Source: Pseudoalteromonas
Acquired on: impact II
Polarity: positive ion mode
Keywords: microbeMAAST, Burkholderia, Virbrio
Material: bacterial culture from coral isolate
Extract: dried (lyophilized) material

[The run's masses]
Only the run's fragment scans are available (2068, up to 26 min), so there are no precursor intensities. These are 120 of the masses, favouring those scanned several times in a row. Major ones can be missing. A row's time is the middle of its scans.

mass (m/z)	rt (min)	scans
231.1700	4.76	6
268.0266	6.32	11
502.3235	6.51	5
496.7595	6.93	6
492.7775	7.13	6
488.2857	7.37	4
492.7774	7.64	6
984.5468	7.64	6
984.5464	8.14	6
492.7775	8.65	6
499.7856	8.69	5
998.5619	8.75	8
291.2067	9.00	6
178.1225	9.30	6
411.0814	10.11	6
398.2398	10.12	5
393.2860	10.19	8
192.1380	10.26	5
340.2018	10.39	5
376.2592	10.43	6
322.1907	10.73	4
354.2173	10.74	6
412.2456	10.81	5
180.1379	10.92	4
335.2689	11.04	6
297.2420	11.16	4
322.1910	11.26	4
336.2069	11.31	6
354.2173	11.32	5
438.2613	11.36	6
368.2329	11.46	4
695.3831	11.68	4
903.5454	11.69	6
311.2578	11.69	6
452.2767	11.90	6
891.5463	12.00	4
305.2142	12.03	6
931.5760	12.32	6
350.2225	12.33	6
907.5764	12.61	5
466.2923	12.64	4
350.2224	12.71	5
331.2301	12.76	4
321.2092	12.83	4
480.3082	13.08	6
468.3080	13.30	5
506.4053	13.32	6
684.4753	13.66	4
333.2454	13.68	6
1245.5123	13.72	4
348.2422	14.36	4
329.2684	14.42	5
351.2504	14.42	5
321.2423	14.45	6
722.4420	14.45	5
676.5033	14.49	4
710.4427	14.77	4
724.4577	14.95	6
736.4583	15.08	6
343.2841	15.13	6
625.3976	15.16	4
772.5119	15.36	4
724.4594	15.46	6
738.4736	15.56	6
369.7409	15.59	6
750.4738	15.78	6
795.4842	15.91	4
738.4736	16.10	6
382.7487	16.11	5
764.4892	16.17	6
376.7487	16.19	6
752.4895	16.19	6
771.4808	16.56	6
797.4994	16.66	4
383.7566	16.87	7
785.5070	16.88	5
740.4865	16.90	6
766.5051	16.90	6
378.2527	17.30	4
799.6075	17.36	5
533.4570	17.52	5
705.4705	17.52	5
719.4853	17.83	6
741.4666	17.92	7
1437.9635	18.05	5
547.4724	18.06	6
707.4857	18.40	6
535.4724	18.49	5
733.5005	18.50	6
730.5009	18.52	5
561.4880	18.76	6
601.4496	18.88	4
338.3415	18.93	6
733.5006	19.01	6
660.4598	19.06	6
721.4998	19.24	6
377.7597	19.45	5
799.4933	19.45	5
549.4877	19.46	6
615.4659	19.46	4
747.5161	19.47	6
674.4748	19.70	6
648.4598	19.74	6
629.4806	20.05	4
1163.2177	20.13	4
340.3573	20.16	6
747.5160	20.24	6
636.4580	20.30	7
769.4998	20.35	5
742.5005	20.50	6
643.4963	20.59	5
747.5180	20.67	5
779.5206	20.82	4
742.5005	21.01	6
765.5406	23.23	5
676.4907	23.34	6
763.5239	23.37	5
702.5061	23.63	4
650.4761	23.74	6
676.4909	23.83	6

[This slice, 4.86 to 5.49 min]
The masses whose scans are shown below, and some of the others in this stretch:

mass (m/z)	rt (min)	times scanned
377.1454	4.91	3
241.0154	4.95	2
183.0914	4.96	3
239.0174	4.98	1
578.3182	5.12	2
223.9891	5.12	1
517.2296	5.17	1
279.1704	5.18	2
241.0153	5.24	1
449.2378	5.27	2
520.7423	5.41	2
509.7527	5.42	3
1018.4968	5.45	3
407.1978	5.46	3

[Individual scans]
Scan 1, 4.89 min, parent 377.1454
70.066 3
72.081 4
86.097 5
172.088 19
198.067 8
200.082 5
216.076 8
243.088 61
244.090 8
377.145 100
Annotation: Best structure, with high confidence: Riboflavin, Cc1cc2nc3c(=O)[nH]c(=O)nc-3n(CC(O)C(O)C(O)CO)c2cc1C (C17H20N4O6, [M+H]+). Confidence 0.94. Class: Pteridines and derivatives.
Possible structures for C17H20N4O6 [M+H]+ (probability):
- Riboflavin, Cc1cc2nc3c(=O)[nH]c(=O)nc-3n(CC(O)C(O)C(O)CO)c2cc1C, p=94%
- none of these, p=6%
Peaks:
- 377.145 C17H21N4O6+ (precursor)
- 243.088 C12H11N4O2+ from *n1c2nc(=O)[nH]c(=O)c-2nc2cc(C)c(C)cc21
- 216.076 C11H10N3O2+
- 200.082 C11H10N3O+
- 198.067 C11H8N3O+
- 172.088 C10H10N3+
- 86.097 C5H12N+
- 72.081 C4H10N+
- 70.066 C4H8N+

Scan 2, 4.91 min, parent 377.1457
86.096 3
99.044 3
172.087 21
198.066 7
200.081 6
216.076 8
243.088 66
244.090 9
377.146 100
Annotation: Level 2: Riboflavin | C17H20N4O6 | [M+H]+ | n1c2n(CC(O)C(O)C(O)CO)c3cc(C)c(C)cc3nc-2c(=O)[nH]c1=O. Class: Organoheterocyclic compounds / Pteridines and derivatives.
Peaks:
- 377.146 C17H21N4O6+ (precursor)
- 243.088 C12H11N4O2+ from *n1c2nc(=O)[nH]c(=O)c-2nc2cc(C)c(C)cc21
- 200.081 C11H10N3O+
- 198.066 C11H8N3O+
- 172.087 C10H10N3+
- 99.044 C5H7O2+

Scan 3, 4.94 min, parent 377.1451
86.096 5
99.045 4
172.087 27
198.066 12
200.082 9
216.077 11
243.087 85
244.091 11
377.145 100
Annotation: C17H20N4O6, seen as [M+H]+. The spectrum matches Riboflavin, Cc1cc2nc3c(=O)[nH]c(=O)nc-3n(CC(O)C(O)C(O)CO)c2cc1C (MSI level 2). Compound class: Organoheterocyclic compounds / Pteridines and derivatives.
Peaks:
- 377.145 C17H21N4O6+ (precursor)
- 243.087 C12H11N4O2+ from *n1c2nc(=O)[nH]c(=O)c-2nc2cc(C)c(C)cc21
- 216.077 C11H10N3O2+
- 200.082 C11H10N3O+
- 198.066 C11H8N3O+
- 172.087 C10H10N3+
- 99.045 C5H7O2+

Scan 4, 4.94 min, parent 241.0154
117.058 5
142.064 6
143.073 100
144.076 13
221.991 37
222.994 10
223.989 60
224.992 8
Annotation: Likely formula C10H11BrN2 ([M+H]+, ion C10H12BrN2+). The selected precursor is its M+2 isotope peak. Confidence 0.71.

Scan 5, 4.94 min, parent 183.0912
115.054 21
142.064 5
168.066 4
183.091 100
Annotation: Best structure, with high confidence: Harman, Cc1nccc2c1[nH]c1ccccc12 (C12H10N2, [M+H]+). Confidence 0.92. Class: Harmala alkaloids.
Possible structures for C12H10N2 [M+H]+ (probability):
- Harman, Cc1nccc2c1[nH]c1ccccc12, p=92%
- none of these, p=8%
Peaks:
- 183.091 C12H11N2+ (precursor)
- 142.064 C10H8N+ loss of C2H3N
- 115.054 C9H7+ loss of C3H4N2

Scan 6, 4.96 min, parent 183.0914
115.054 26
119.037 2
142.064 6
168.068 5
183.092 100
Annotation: Best structure, with high confidence: Harman, Cc1nccc2c1[nH]c1ccccc12 (C12H10N2, [M+H]+). Confidence 0.91. Class: Harmala alkaloids.
Possible structures for C12H10N2 [M+H]+ (probability):
- Harman, Cc1nccc2c1[nH]c1ccccc12, p=91%
- none of these, p=9%
Peaks:
- 183.092 C12H11N2+ (precursor)
- 168.068 C11H8N2+•
- 142.064 C10H8N+ loss of C2H3N
- 115.054 C9H7+ loss of C3H4N2

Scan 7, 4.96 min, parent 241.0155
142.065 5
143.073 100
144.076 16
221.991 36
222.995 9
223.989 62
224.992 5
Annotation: Likely formula C10H11BrN2 ([M+H]+, ion C10H12BrN2+). The selected precursor is its M+2 isotope peak. Confidence 0.75.

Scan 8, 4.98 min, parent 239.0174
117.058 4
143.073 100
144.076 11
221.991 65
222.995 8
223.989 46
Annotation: Likely formula C10H11BrN2 ([M+H]+, ion C10H12BrN2+). Confidence 0.99. Class: Indoles and derivatives.
Peaks:
- 221.991 C10H9BrN+ loss of NH3
- 143.073 C10H9N+•

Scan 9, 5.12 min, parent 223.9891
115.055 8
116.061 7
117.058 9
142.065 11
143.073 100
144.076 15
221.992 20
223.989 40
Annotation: No annotation.

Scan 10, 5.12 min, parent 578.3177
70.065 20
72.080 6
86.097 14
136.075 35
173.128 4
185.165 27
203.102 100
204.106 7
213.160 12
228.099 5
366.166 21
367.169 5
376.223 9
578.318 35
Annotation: Likely formula C28H43N5O8 ([M+H]+, ion C28H44N5O8+). Confidence 1.00. Class: Polypeptides.
Peaks:
- 578.318 C28H44N5O8+ (precursor)
- 376.223 C20H30N3O4+
- 366.166 C17H24N3O6+
- 213.160 C11H21N2O2+
- 203.102 C8H15N2O4+
- 185.165 C10H21N2O+
- 173.128 C8H17N2O2+
- 136.075 C8H10NO+
- 86.097 C5H12N+
- 72.080 C4H10N+
- 70.065 C4H8N+

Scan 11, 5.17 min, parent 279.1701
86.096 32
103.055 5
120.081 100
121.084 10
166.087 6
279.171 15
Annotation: [M+H]+ of C15H22N2O3; a weak lead is H-Phe-Leu-OH, CC(C)CC(NC(=O)C(N)Cc1ccccc1)C(=O)O or something close to it. Confidence 0.55. Class: Carboxylic acids and derivatives.
Peaks:
- 279.171 C15H23N2O3+ (precursor)
- 166.087 C9H12NO2+
- 120.081 C8H10N+
- 103.055 C8H7+
- 86.096 C5H12N+

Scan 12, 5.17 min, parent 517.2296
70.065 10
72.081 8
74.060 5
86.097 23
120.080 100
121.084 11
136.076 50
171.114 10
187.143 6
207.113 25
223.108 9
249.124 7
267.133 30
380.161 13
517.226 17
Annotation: Likely formula C25H32N4O8 ([M+H]+, ion C25H33N4O8+). Confidence 0.82. Class: Polypeptides.
Possible structures for C25H32N4O8 [M+H]+ (probability):
- CC(O)C(NC(=O)C(Cc1ccccc1)NC(=O)C(Cc1ccc(O)cc1)NC(=O)C(N)CO)C(=O)O (in silico), p=7%
- CC(O)C(NC(=O)C(Cc1ccccc1)NC(=O)C(CO)NC(=O)C(N)Cc1ccc(O)cc1)C(=O)O (in silico), p=5%
- none of these, p=88%
Peaks:
- 517.226 C25H33N4O8+ (precursor)
- 380.161 C21H22N3O4+
- 267.133 C13H19N2O4+
- 249.124 C13H17N2O3+
- 223.108 C11H15N2O3+
- 207.113 C11H15N2O2+
- 187.143 C9H19N2O2+
- 136.076 C8H10NO+
- 120.080 C8H10N+
- 86.097 C5H12N+
- 74.060 C3H8NO+
- 72.081 C4H10N+
- 70.065 C4H8N+

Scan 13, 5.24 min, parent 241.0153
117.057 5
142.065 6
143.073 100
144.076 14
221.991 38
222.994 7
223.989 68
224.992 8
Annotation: Likely formula C10H11BrN2 ([M+H]+, ion C10H12BrN2+). The selected precursor is its M+2 isotope peak. Confidence 0.75.

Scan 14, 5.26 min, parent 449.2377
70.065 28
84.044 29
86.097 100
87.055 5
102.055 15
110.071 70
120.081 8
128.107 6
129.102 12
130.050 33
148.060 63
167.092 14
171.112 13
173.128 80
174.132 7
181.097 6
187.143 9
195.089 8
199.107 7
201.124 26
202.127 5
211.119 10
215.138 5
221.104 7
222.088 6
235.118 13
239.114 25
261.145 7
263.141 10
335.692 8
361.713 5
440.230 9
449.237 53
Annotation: Likely formula C22H32N4O6 ([M+H]+, ion C22H33N4O6+). This scan alone may not settle the call. Confidence 0.82.
Peaks:
- 449.237 C22H33N4O6+ (precursor)
- 261.145 C11H21N2O5+
- 239.114 C10H15N4O3+
- 222.088 C10H12N3O3+
- 221.104 C10H13N4O2+
- 215.138 C10H19N2O3+
- 211.119 C9H15N4O2+
- 201.124 C9H17N2O3+
- 199.107 C9H15N2O3+
- 187.143 C9H19N2O2+
- 181.097 C9H13N2O2+
- 173.128 C8H17N2O2+
- 167.092 C7H11N4O+
- 148.060 C5H10NO4+
- 130.050 C5H8NO3+
- 129.102 C6H13N2O+
- 128.107 C7H14NO+
- 120.081 C8H10N+
- 110.071 C5H8N3+
- 102.055 C4H8NO2+
- 87.055 C3H7N2O+
- 86.097 C5H12N+
- 84.044 C4H6NO+
- 70.065 C4H8N+

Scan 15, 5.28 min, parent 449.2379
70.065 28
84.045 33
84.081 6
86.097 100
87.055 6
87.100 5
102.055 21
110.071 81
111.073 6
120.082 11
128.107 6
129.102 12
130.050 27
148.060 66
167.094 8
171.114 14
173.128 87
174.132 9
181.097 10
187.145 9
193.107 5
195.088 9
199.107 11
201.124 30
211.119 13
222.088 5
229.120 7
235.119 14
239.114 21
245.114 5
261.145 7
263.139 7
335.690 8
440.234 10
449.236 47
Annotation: Likely formula C22H32N4O6 ([M+H]+, ion C22H33N4O6+). This scan alone may not settle the call. Confidence 0.82.
Peaks:
- 449.236 C22H33N4O6+ (precursor)
- 263.139 C14H19N2O3+
- 261.145 C11H21N2O5+
- 245.114 C10H17N2O5+
- 239.114 C10H15N4O3+
- 235.119 C11H15N4O2+
- 211.119 C9H15N4O2+
- 201.124 C9H17N2O3+
- 199.107 C9H15N2O3+
- 195.088 C8H11N4O2+
- 193.107 C8H17O5+
- 187.145 C9H19N2O2+
- 181.097 C9H13N2O2+
- 173.128 C8H17N2O2+
- 171.114 C8H15N2O2+
- 148.060 C5H10NO4+
- 130.050 C5H8NO3+
- 129.102 C6H13N2O+
- 128.107 C7H14NO+
- 120.082 C8H10N+
- 110.071 C5H8N3+
- 102.055 C4H8NO2+
- 87.055 C3H7N2O+
- 86.097 C5H12N+
- 84.081 C5H10N+
- 84.045 C4H6NO+
- 70.065 C4H8N+

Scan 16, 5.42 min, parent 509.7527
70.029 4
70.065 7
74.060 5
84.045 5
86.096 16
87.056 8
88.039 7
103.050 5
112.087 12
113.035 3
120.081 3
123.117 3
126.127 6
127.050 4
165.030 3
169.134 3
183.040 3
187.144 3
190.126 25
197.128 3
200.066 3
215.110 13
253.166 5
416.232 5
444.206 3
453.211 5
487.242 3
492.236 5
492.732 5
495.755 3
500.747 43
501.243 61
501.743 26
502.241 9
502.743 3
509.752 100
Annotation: Fragments with one fitting formula: 127.050 C5H7N2O2+, 126.127 C8H16N+, 123.117 C9H15+, 112.087 C5H10N3+, 103.050 C3H7N2O2+, 88.039 C3H6NO2+, 87.056 C3H7N2O+, 86.096 C5H12N+, 84.045 C4H6NO+, 74.060 C3H8NO+, 70.065 C4H8N+, 70.029 C3H4NO+.

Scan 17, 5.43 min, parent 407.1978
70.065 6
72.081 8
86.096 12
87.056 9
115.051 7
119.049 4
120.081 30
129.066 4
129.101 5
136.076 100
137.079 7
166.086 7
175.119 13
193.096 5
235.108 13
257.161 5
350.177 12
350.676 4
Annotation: Fragments with one fitting formula: 166.086 C9H12NO2+, 136.076 C8H10NO+, 120.081 C8H10N+, 115.051 C4H7N2O2+, 86.096 C5H12N+, 72.081 C4H10N+, 70.065 C4H8N+.

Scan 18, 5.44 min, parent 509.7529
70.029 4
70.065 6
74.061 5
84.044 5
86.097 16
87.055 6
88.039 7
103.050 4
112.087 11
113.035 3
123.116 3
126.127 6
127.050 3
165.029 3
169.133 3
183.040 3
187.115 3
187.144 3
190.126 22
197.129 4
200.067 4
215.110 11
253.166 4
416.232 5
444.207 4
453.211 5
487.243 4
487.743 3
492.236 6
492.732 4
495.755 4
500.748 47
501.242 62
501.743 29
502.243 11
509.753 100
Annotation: Fragments with one fitting formula: 169.133 C9H17N2O+, 127.050 C5H7N2O2+, 126.127 C8H16N+, 123.116 C9H15+, 112.087 C5H10N3+, 103.050 C3H7N2O2+, 88.039 C3H6NO2+, 87.055 C3H7N2O+, 86.097 C5H12N+, 84.044 C4H6NO+, 70.065 C4H8N+, 70.029 C3H4NO+.

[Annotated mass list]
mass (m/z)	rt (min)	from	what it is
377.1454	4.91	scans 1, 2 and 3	Riboflavin, C17H20N4O6 [M+H]+
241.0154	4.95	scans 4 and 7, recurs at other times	perhaps an isotope peak of C10H12BrN2+ (perhaps background, or a peak's tail)
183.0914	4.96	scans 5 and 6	Harman, C12H10N2 [M+H]+
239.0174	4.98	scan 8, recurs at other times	probably C10H11BrN2 [M+H]+ (perhaps background, or a peak's tail)
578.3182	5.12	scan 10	probably C28H43N5O8 [M+H]+
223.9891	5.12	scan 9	unlabelled
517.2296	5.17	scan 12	probably C25H32N4O8 [M+H]+
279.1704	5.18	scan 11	tentatively H-Phe-Leu-OH or an isomer, C15H22N2O3 [M+H]+
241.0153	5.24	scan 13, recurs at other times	perhaps an isotope peak of C10H12BrN2+ (perhaps background, or a peak's tail)
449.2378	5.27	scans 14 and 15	probably C22H32N4O6 [M+H]+
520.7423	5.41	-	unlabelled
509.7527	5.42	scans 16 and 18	unlabelled
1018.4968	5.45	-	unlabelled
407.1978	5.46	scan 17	unlabelled